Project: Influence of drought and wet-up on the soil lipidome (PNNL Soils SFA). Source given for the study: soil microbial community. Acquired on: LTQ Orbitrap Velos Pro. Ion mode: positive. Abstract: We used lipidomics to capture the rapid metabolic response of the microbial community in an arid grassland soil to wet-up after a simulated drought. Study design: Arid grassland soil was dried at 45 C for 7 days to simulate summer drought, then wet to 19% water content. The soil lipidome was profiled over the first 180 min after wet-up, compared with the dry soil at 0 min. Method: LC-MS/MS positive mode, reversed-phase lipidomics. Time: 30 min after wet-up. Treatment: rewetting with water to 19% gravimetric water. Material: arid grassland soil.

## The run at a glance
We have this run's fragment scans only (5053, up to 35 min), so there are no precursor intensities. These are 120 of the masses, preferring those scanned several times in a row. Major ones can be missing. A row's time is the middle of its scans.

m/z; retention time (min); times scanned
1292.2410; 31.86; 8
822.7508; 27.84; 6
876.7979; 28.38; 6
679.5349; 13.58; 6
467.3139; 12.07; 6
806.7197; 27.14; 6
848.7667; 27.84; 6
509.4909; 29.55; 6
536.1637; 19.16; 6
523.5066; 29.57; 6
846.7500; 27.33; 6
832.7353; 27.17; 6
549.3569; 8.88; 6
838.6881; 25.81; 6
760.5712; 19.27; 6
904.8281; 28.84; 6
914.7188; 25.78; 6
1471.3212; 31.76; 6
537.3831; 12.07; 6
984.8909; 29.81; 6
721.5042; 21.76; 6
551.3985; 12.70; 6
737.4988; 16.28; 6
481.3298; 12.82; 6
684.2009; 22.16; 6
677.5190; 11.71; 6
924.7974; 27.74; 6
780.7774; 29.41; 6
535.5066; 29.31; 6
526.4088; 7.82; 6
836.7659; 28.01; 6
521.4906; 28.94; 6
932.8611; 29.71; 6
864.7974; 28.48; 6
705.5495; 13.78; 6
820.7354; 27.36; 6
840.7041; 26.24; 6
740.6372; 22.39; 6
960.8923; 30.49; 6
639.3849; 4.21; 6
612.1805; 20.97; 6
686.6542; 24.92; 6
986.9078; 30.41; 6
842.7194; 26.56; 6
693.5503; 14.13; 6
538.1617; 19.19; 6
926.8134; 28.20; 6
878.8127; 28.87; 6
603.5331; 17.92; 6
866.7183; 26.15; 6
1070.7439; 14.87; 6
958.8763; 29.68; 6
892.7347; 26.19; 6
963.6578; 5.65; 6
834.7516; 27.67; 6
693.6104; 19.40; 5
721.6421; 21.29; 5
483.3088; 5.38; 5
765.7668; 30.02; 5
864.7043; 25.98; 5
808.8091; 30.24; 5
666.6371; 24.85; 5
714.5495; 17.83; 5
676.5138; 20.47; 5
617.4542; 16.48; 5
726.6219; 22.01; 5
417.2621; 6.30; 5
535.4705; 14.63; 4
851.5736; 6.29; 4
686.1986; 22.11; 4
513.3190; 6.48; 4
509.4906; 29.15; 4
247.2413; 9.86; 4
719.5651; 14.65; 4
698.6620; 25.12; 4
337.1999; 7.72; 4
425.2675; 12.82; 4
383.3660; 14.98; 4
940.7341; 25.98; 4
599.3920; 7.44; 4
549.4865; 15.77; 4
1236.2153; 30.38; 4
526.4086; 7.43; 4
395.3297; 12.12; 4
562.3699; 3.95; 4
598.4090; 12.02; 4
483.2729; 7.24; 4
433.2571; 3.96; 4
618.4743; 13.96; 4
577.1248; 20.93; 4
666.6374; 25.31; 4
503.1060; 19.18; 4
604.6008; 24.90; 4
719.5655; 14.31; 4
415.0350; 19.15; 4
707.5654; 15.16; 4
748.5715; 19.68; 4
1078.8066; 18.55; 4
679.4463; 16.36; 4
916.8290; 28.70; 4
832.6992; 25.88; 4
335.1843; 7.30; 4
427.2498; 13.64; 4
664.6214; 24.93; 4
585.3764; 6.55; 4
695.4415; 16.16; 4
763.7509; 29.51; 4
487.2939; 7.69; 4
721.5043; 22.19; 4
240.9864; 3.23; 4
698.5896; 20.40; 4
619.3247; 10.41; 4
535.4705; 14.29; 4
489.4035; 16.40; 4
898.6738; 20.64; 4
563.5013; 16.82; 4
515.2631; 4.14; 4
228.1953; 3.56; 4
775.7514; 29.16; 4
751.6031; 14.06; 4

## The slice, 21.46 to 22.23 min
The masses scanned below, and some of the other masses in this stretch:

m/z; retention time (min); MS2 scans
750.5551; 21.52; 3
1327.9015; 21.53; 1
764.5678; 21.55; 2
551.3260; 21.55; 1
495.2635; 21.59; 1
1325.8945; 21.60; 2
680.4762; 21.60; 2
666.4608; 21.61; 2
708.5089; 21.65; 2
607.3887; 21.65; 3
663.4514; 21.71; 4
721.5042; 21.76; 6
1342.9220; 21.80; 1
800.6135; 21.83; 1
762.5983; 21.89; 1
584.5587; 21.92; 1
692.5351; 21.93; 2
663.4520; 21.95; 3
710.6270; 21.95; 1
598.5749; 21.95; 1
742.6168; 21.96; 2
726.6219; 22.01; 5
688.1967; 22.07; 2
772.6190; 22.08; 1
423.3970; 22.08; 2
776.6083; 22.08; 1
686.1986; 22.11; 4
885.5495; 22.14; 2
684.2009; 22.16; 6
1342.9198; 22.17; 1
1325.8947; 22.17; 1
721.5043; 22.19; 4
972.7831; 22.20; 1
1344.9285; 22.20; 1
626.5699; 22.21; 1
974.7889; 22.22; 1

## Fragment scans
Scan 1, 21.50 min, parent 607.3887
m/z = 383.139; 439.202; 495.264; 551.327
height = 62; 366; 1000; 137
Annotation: Likely formula C38H55O4P ([M+H]+, ion C38H56O4P+). (p = 0.88). Likely class: Organic phosphoric acids and derivatives.
Chance of each structure for C38H55O4P [M+H]+:
0.16 CC(C)(C)c1ccc(OP(=O)(Oc2ccc(C(C)(C)C)cc2C(C)(C)C)Oc2ccc(C(C)(C)C)cc2C(C)(C)C)cc1 (in silico)
0.04 (2-tert-butylphenyl) bis(2,4-ditert-butylphenyl) phosphate, CC(C)(C)c1ccc(OP(=O)(Oc2ccccc2C(C)(C)C)Oc2ccc(C(C)(C)C)cc2C(C)(C)C)c(C(C)(C)C)c1
0.80 other
Assigned peaks:
383.139 C22H24O4P+
439.202 C26H32O4P+
495.264 C30H40O4P+
551.327 C34H48O4P+

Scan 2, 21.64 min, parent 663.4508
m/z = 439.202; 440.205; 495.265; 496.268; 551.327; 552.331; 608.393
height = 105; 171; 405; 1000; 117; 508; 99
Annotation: Ion formula C42H64O4P+; adduct and structure open. Much of the strong signal is not assigned to this ion.

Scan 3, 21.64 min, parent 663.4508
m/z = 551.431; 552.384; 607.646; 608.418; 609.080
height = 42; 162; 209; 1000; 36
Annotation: Ion formula C42H64O4P+; adduct and structure open. A better scan would help confirm this.

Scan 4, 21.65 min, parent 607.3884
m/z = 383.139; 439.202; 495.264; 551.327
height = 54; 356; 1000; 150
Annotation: Likely formula C38H55O4P ([M+H]+, ion C38H56O4P+). (p = 0.88). Likely class: Organic phosphoric acids and derivatives.
Chance of each structure for C38H55O4P [M+H]+:
0.16 CC(C)(C)c1ccc(OP(=O)(Oc2ccc(C(C)(C)C)cc2C(C)(C)C)Oc2ccc(C(C)(C)C)cc2C(C)(C)C)cc1 (in silico)
0.04 (2-tert-butylphenyl) bis(2,4-ditert-butylphenyl) phosphate, CC(C)(C)c1ccc(OP(=O)(Oc2ccccc2C(C)(C)C)Oc2ccc(C(C)(C)C)cc2C(C)(C)C)c(C(C)(C)C)c1
0.80 other
Assigned peaks:
383.139 C22H24O4P+
439.202 C26H32O4P+
495.264 C30H40O4P+
551.327 C34H48O4P+

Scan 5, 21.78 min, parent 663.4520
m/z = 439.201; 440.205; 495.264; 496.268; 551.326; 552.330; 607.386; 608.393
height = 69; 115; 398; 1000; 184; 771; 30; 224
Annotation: Ion formula C42H64O4P+; adduct and structure open. Much of the strong signal is not assigned to this ion.

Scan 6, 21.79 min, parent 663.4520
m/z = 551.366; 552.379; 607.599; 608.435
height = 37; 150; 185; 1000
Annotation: [M+H]+ of C42H63O4P, probably Tris(2,4-di-tert-butylphenyl)phosphate, CC(C)(C)c1ccc(OP(=O)(Oc2ccc(C(C)(C)C)cc2C(C)(C)C)Oc2ccc(C(C)(C)C)cc2C(C)(C)C)c(C(C)(C)C)c1. (p = 0.77). Likely class: Organic phosphoric acids and derivatives. A better scan would help confirm this.
Chance of each structure for C42H63O4P [M+H]+:
0.77 Tris(2,4-di-tert-butylphenyl)phosphate, CC(C)(C)c1ccc(OP(=O)(Oc2ccc(C(C)(C)C)cc2C(C)(C)C)Oc2ccc(C(C)(C)C)cc2C(C)(C)C)c(C(C)(C)C)c1
0.23 other
Assigned peaks:
608.435 C39H61O3P+•

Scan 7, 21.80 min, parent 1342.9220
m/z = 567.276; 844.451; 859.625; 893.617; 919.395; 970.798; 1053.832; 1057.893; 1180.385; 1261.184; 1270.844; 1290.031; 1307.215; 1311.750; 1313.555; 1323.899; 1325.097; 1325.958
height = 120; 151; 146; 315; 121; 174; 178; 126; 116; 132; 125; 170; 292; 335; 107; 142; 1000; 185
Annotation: Ion formula C84H130NO8P2+; adduct and structure open. This ion alone may not settle the call.

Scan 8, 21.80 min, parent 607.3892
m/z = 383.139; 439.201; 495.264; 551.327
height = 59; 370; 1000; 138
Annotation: Likely formula C38H55O4P ([M+H]+, ion C38H56O4P+). (p = 0.88). Likely class: Organic phosphoric acids and derivatives.
Chance of each structure for C38H55O4P [M+H]+:
0.16 CC(C)(C)c1ccc(OP(=O)(Oc2ccc(C(C)(C)C)cc2C(C)(C)C)Oc2ccc(C(C)(C)C)cc2C(C)(C)C)cc1 (in silico)
0.04 (2-tert-butylphenyl) bis(2,4-ditert-butylphenyl) phosphate, CC(C)(C)c1ccc(OP(=O)(Oc2ccccc2C(C)(C)C)Oc2ccc(C(C)(C)C)cc2C(C)(C)C)c(C(C)(C)C)c1
0.80 other
Assigned peaks:
383.139 C22H24O4P+
439.201 C26H32O4P+
495.264 C30H40O4P+
551.327 C34H48O4P+

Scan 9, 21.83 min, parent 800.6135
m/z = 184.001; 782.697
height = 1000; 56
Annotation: Ion formula probably C45H87NO8P+. A better scan would help confirm this.

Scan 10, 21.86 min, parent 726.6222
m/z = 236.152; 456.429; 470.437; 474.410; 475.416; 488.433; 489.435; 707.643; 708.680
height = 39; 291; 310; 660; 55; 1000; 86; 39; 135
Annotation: Ion formula C43H84NO7+; adduct and structure open. A better scan would help confirm this.

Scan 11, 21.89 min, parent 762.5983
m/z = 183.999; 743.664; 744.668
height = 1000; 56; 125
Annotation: Ion formula probably C42H85NO8P+. A better scan would help confirm this.

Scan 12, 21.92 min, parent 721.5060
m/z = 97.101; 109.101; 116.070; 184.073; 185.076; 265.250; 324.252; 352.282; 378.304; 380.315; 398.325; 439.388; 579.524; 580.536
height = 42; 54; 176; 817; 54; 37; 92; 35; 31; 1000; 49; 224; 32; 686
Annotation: Small ions: 116.070 C5H10NO2+, 109.101 C8H13+. No confident formula. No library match.

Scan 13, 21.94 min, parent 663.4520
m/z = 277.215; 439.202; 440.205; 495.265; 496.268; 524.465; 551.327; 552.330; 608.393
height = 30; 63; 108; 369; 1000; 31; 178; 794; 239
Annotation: Ion formula C42H64O4P+; adduct and structure open. Much of the strong signal is not assigned to this ion.

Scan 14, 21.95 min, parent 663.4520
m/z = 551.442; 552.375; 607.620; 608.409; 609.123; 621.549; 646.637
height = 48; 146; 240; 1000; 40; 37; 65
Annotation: Ion formula C42H64O4P+; adduct and structure open. A better scan would help confirm this.

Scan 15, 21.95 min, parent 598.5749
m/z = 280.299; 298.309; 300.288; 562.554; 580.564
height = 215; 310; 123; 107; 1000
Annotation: A weak lead: Cer 37:0;O3, C37H75NO4, [M+H]+. (p = 0.60).
Assigned peaks:
280.299 C19H38N+
298.309 C19H40NO+
300.288 C18H38NO2+
562.554 C37H72NO2+
580.564 C37H74NO3+

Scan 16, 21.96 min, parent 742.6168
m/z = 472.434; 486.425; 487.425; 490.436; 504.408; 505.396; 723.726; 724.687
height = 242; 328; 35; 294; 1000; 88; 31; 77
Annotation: Ion formula C43H84NO8+; adduct and structure open. A better scan would help confirm this.

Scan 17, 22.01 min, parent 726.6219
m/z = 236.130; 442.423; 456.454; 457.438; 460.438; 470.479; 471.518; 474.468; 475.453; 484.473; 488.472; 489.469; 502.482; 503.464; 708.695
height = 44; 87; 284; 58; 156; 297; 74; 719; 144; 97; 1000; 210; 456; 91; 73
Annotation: Ion formula C43H84NO7+; adduct and structure open. A better scan would help confirm this.

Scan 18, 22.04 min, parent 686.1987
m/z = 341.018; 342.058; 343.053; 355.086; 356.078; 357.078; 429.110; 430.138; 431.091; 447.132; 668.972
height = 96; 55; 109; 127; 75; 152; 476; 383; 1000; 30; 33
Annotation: Likely siloxane background ion. A better scan would help confirm this. (p = 0.93)

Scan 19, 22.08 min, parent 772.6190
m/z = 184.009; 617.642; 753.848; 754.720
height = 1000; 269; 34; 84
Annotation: Ion formula probably C44H87NO7P+. A better scan would help confirm this.

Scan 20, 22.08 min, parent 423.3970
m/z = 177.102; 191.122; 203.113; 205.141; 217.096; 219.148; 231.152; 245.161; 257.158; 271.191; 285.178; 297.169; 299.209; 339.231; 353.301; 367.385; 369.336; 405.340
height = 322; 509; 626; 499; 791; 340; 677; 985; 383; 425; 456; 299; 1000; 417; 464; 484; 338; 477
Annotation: Ion formula probably C31H51+. A better scan would help confirm this. Much of the strong signal is not assigned to this ion.

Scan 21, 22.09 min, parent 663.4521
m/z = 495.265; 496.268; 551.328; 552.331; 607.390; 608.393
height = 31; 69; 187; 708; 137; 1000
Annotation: Likely formula C42H63O4P ([M+H]+, ion C42H64O4P+).

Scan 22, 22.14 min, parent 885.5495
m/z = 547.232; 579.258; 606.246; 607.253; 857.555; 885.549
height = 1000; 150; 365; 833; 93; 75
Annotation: [M+H]+ of C55H72N4O6; a weak lead is Pheophytin-b, C=Cc1c(C)c2cc3nc(c4c5[nH]c(cc6nc(cc1[nH]2)C(C=O)=C6CC)c(C)c5C(=O)C4C(=O)OC)C(CCC(=O)OCC=C(C)CCCC(C)CCCC(C)CCCC(C)C)C3C or something close to it. (p = 0.67). Likely class: Tetrapyrroles and derivatives.
Assigned peaks:
547.232 C33H31N4O4+
579.258 C34H35N4O5+
606.246 C35H34N4O6+•
607.253 C35H35N4O6+
857.555 C54H73N4O5+
885.549 C55H73N4O6+ precursor

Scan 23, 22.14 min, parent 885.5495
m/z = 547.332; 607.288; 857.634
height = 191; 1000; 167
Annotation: [M+H]+ of C55H72N4O6; a weak lead is Pheophytin-b, C=Cc1c(C)c2cc3nc(c4c5[nH]c(cc6nc(cc1[nH]2)C(C=O)=C6CC)c(C)c5C(=O)C4C(=O)OC)C(CCC(=O)OCC=C(C)CCCC(C)CCCC(C)CCCC(C)C)C3C or something close to it. (p = 0.61). Likely class: Tetrapyrroles and derivatives. A better scan would help confirm this.
Assigned peaks:
547.332 C42H43+
607.288 C36H39N4O5+

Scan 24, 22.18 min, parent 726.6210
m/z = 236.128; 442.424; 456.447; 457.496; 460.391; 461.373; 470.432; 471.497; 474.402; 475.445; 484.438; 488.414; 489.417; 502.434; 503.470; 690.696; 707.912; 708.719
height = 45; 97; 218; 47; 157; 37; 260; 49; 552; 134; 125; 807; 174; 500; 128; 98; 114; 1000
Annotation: Ion formula C43H84NO7+; adduct and structure open. A better scan would help confirm this. Much of the strong signal is not assigned to this ion.

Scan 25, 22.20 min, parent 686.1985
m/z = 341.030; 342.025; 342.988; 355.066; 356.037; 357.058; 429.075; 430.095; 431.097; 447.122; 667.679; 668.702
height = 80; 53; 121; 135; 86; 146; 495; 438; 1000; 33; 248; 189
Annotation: Likely siloxane background ion. A better scan would help confirm this. (p = 0.93)

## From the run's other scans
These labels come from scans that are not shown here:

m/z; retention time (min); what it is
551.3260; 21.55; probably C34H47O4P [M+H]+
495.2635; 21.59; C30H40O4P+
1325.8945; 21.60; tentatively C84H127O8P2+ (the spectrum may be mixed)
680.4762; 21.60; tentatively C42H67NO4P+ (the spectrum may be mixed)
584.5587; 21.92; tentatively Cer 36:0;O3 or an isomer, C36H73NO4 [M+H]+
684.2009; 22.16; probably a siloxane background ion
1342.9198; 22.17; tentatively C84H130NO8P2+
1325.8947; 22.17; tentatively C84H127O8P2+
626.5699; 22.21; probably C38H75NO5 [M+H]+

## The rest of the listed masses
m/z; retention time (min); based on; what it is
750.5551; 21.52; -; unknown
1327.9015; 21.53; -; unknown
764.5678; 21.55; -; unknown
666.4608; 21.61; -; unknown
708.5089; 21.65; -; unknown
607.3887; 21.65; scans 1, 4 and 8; probably C38H55O4P [M+H]+
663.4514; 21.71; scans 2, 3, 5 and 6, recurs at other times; likely Tris(2,4-di-tert-butylphenyl)phosphate, C42H63O4P [M+H]+, usually a lab contaminant (perhaps background, or a peak's tail)
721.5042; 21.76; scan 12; unknown
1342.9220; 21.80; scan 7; probably C84H130NO8P2+
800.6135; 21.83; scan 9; tentatively C45H87NO8P+
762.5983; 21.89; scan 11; tentatively C42H85NO8P+
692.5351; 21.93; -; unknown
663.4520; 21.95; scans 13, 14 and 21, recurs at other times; probably C42H63O4P [M+H]+ (perhaps background, or a peak's tail)
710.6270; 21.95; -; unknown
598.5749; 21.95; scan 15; tentatively Cer 37:0;O3, C37H75NO4 [M+H]+
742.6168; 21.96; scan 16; probably C43H84NO8+
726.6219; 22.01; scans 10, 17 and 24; probably C43H84NO7+
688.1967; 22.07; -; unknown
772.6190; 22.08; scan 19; tentatively C44H87NO7P+
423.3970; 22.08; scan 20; tentatively C31H51+ (the spectrum may be mixed)
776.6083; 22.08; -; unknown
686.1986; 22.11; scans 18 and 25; probably a siloxane background ion
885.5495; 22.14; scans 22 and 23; tentatively Pheophytin-b or an isomer, C55H72N4O6 [M+H]+
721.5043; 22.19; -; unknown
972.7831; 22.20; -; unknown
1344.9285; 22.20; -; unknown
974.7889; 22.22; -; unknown